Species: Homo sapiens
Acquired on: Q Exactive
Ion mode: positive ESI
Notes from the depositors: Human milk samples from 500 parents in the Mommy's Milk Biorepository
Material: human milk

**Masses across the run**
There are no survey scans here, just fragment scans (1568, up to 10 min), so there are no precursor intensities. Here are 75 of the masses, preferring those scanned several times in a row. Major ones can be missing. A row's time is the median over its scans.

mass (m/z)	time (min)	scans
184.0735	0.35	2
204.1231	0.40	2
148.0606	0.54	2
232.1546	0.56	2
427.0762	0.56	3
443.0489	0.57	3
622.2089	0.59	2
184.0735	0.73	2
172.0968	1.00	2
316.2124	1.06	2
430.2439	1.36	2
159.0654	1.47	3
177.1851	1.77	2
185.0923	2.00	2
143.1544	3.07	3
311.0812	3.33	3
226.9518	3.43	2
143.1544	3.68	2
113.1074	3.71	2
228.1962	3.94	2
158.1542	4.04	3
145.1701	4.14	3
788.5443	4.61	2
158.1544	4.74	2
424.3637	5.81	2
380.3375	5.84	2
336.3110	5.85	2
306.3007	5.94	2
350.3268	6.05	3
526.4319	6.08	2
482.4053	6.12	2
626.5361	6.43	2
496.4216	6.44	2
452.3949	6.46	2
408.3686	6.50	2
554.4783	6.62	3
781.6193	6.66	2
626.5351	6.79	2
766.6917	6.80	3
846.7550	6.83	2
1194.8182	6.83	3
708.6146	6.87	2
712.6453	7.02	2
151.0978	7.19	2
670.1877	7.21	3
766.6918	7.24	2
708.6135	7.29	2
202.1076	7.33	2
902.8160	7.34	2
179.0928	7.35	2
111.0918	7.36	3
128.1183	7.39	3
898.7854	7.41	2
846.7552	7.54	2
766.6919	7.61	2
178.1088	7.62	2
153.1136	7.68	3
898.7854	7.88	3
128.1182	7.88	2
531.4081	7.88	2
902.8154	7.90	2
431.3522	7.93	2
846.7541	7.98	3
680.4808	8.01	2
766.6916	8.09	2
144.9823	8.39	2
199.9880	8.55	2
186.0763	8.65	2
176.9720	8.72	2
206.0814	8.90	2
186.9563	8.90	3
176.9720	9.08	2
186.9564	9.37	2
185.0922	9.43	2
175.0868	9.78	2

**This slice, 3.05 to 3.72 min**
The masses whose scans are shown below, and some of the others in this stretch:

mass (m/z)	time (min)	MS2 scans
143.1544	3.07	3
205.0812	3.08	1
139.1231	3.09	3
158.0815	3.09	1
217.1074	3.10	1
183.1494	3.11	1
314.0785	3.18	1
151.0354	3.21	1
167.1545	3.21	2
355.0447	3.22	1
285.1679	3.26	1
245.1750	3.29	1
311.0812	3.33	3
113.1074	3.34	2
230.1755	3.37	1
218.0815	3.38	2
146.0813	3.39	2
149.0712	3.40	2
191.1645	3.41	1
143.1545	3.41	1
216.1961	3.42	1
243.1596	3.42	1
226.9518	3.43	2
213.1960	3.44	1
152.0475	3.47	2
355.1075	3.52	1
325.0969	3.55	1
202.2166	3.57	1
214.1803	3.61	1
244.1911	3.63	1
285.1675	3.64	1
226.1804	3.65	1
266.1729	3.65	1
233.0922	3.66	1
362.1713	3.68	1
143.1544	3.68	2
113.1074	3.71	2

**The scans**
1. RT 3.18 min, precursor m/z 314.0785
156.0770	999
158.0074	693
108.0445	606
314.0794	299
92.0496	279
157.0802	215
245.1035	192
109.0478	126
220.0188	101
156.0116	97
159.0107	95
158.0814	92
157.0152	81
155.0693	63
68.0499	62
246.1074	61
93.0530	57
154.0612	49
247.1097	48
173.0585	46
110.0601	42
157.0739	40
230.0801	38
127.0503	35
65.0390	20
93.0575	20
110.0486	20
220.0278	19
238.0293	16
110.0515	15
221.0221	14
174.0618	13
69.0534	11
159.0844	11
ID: Fragments with one fitting formula: 156.0770 C6H10N3O2+, 108.0445 C6H6NO+, 92.0496 C6H6N+, 68.0499 C4H6N+. Formula: undetermined. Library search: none.

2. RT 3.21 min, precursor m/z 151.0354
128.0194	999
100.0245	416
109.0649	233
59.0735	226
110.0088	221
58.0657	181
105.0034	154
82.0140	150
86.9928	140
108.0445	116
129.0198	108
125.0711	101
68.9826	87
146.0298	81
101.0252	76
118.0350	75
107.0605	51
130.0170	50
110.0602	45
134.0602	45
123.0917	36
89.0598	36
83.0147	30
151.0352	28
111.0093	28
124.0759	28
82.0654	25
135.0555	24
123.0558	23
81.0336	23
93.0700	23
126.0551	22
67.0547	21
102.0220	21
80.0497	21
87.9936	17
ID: Reads as magnesium adduct ion (MgC5H7N2O2+). This scan alone may not settle the call. Confidence 0.77.

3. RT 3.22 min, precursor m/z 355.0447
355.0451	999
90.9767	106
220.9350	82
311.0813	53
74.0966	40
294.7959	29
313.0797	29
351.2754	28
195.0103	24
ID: Ion formula probably C13H16N4O2PS2+. This scan alone may not settle the call. Confidence 0.87.

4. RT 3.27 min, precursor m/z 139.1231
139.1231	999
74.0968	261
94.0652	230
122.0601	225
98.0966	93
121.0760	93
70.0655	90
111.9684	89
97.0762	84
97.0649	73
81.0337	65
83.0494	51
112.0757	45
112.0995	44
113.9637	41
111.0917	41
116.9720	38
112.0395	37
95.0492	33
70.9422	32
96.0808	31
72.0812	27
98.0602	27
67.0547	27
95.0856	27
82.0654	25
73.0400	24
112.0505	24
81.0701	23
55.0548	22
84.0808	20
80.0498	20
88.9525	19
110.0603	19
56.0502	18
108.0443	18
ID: Ion formula probably C8H15N2+. Confidence 0.85.
Fragment ions: 55.0548: C4H7+ loss of C4H8N2 | 56.0502: C3H6N+ loss of C5H9N | 67.0547: C5H7+ loss of C3H8N2 | 70.0655: C4H8N+ loss of C4H7N | 72.0812: C4H10N+ loss of C4H5N | 74.0968: C4H12N+ loss of C4H3N | 80.0498: C5H6N+ loss of C3H9N | 81.0701: C6H9+ loss of C2H6N2 | 82.0654: C5H8N+ loss of C3H7N | 84.0808: C5H10N+ loss of C3H5N | 94.0652: C6H8N+ loss of C2H7N | 95.0856: C7H11+ loss of CH4N2 | 96.0808: C6H10N+ loss of C2H5N | 97.0762: C5H9N2+ loss of C3H6 | 98.0966: C6H12N+ loss of C2H3N | 111.0917: C6H11N2+ loss of C2H4 | 139.1231: C8H15N2+ (precursor)

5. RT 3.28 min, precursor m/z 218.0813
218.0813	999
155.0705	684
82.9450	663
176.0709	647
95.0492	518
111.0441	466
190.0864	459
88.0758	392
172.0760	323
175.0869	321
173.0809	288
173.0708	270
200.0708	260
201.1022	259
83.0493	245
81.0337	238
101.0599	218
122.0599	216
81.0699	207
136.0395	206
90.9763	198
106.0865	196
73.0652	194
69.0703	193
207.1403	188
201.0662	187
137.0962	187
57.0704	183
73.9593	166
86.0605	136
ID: The ion is C12H12NO3+. This scan alone may not settle the call.

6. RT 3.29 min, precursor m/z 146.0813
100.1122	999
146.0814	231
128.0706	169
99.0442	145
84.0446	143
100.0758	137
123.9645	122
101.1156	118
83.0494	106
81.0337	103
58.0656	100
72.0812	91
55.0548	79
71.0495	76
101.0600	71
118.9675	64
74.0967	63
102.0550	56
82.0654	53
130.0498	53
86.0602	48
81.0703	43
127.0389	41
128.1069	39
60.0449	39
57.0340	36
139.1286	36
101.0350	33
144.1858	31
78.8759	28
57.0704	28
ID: The ion is C6H12NO3+.

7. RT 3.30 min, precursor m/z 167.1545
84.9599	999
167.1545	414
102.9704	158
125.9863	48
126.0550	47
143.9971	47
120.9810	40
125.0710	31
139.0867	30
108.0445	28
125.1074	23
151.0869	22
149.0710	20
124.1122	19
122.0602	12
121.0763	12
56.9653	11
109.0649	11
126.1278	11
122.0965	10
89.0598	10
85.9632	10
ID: Ion formula probably C10H19N2+. The call may need more than this one scan. Much of the strong signal is not assigned to this ion.

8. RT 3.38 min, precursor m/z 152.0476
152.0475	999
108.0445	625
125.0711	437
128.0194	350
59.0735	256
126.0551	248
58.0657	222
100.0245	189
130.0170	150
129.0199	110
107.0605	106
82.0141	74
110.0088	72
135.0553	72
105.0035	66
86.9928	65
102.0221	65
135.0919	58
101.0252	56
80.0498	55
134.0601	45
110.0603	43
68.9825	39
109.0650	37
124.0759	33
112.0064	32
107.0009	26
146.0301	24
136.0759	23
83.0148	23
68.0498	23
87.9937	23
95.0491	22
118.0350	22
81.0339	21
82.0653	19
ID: Ion formula probably C6H11KNO+. Another ion of the same compound would help confirm this. Much of the strong signal is not assigned to this ion.

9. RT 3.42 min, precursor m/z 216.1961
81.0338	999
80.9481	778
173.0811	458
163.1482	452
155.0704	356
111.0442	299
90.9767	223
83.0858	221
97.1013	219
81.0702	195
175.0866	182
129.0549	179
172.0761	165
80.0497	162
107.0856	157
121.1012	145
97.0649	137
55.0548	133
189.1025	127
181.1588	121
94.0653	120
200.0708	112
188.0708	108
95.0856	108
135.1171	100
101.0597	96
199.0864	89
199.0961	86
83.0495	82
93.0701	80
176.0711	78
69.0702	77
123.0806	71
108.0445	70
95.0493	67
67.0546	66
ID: Ion C12H26NO2+, likely [M+NH4]+ of C12H22O2; structure open. Confidence 0.80.
Fragment ions: 55.0548: C4H7+ | 67.0546: C5H7+ | 69.0702: C5H9+ | 81.0338: C5H5O+ | 81.0702: C6H9+ | 83.0495: C5H7O+ | 83.0858: C6H11+ | 93.0701: C7H9+ | 95.0493: C6H7O+ | 95.0856: C7H11+ | 97.0649: C6H9O+ | 97.1013: C7H13+ | 101.0597: C5H9O2+ | 107.0856: C8H11+ | 121.1012: C9H13+ | 135.1171: C10H15+ | 163.1482: C12H19+ loss of 2 H2O + NH3 | 181.1588: C12H21O+ loss of H2O + NH3

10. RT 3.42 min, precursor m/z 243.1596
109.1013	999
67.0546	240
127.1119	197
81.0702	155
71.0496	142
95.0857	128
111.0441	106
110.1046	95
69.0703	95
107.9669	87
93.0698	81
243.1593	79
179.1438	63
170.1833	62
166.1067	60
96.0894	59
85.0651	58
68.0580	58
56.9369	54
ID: Ion C13H23O4+, likely [M+H]+ of C13H22O4; structure open. Confidence 0.83.
Fragment ions: 67.0546: C5H7+ | 69.0703: C5H9+ | 71.0496: C4H7O+ | 81.0702: C6H9+ | 85.0651: C5H9O+ | 93.0698: C7H9+ | 95.0857: C7H11+ | 109.1013: C8H13+ | 111.0441: C6H7O2+ | 127.1119: C8H15O+ | 179.1438: C12H19O+ loss of CH2O2 + H2O | 243.1593: C13H23O4+ (precursor)

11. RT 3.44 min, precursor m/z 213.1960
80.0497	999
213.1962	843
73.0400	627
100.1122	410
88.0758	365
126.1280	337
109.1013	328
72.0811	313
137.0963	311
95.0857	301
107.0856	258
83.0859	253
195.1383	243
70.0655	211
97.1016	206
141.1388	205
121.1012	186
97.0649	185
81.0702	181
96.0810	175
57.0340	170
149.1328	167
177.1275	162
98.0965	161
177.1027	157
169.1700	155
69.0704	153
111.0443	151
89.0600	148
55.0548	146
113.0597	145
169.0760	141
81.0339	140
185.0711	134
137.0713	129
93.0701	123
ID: Ion formula probably C12H25N2O+. This scan alone may not settle the call. Confidence 0.69.
Fragment ions: 55.0548: C4H7+ | 57.0340: C3H5O+ | 69.0704: C5H9+ | 70.0655: C4H8N+ | 72.0811: C4H10N+ | 73.0400: C2H5N2O+ | 80.0497: C5H6N+ | 81.0339: C5H5O+ | 81.0702: C6H9+ | 83.0859: C6H11+ | 88.0758: C4H10NO+ | 93.0701: C7H9+ | 95.0857: C7H11+ | 96.0810: C6H10N+ | 97.0649: C6H9O+ | 97.1016: C7H13+ | 98.0965: C6H12N+ | 100.1122: C6H14N+ | 107.0856: C8H11+ | 109.1013: C8H13+ | 121.1012: C9H13+ | 126.1280: C8H16N+ loss of C4H9NO | 141.1388: C8H17N2+ loss of C4H8O | 149.1328: C11H17+ | 169.1700: C10H21N2+ loss of C2H4O | 213.1962: C12H25N2O+ (precursor)

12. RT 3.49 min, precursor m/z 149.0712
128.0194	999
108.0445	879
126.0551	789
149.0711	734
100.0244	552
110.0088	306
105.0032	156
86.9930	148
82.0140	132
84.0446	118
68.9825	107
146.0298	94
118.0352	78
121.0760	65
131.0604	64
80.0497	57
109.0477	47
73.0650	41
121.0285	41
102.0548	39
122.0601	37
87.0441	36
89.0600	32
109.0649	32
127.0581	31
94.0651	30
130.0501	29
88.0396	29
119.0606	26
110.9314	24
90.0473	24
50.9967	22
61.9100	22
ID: The ion is C8H9N2O+. This scan alone may not settle the call. Much of the strong signal is not assigned to this ion.

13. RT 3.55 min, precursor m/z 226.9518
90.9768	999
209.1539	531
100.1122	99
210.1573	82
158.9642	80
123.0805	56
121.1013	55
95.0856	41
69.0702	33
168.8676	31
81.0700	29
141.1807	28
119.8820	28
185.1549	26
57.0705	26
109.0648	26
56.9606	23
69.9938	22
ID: Reads as salt cluster ion. Confidence 0.97.

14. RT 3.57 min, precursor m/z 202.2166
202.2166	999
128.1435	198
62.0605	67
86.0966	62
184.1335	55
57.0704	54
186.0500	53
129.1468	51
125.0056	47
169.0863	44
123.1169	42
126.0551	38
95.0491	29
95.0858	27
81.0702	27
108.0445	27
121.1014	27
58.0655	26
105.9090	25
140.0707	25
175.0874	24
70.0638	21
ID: Ion C12H28NO+, likely [M+H]+ of C12H27NO; structure open.

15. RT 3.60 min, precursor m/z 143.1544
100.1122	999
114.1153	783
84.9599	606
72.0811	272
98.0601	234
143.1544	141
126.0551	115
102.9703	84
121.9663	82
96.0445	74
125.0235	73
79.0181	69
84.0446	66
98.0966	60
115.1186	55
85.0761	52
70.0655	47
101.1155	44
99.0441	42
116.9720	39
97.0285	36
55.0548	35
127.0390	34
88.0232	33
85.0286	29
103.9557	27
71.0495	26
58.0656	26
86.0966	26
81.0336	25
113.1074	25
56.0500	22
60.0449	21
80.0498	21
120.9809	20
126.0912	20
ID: Ion C8H19N2+, likely [M+H]+ of C8H18N2; structure open. Confidence 0.81.
Fragment ions: 70.0655: C4H8N+ loss of C4H11N | 72.0811: C4H10N+ loss of C4H9N | 85.0761: C4H9N2+ loss of C4H10 | 98.0966: C6H12N+ loss of C2H7N | 100.1122: C6H14N+ loss of C2H5N | 143.1544: C8H19N2+ (precursor)

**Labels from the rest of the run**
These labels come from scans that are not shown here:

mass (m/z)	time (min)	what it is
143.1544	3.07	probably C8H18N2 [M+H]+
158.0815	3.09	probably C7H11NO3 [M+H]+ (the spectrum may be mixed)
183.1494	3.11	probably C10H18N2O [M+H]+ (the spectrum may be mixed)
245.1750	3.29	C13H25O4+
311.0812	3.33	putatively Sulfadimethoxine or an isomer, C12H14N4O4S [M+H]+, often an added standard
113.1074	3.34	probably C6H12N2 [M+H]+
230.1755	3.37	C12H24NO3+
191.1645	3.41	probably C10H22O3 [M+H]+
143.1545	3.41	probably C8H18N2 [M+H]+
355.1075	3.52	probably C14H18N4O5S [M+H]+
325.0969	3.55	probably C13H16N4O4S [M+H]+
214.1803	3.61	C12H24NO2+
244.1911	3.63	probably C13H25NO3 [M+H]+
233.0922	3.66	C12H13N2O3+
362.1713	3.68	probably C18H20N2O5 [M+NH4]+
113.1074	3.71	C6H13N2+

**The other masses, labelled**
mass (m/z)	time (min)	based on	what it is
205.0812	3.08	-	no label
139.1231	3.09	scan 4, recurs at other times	tentatively C8H15N2+ (perhaps background, or a peak's tail)
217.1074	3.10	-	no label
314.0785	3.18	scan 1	no label
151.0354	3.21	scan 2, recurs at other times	probably a magnesium adduct ion (perhaps background, or a peak's tail)
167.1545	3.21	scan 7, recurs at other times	tentatively C10H19N2+ (the spectrum may be mixed) (perhaps background, or a peak's tail)
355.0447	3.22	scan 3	tentatively C13H16N4O2PS2+
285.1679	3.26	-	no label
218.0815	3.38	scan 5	probably C12H12NO3+
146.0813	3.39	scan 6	probably C6H12NO3+
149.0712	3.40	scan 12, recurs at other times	probably C8H9N2O+ (the spectrum may be mixed) (perhaps background, or a peak's tail)
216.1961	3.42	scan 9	probably C12H22O2 [M+NH4]+
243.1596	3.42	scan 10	probably C13H22O4 [M+H]+
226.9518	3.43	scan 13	probably a salt cluster ion
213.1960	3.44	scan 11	tentatively C12H25N2O+
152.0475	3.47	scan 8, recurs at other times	tentatively C6H11KNO+ (the spectrum may be mixed) (perhaps background, or a peak's tail)
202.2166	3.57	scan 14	probably C12H27NO [M+H]+
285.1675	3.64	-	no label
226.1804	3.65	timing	probably [M+H-H2O]+ of the molecule that gives 244.1911 (C13H25NO3)
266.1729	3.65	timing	probably [M+Na]+ of the molecule that gives 244.1911 (C13H25NO3)
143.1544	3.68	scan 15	probably C8H18N2 [M+H]+

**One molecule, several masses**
- At 3.63 min, 3 masses probably come from one molecule, C13H25NO3: 244.1911 [M+H]+, 266.1729 [M+Na]+ and 226.1804 [M+H-H2O]+.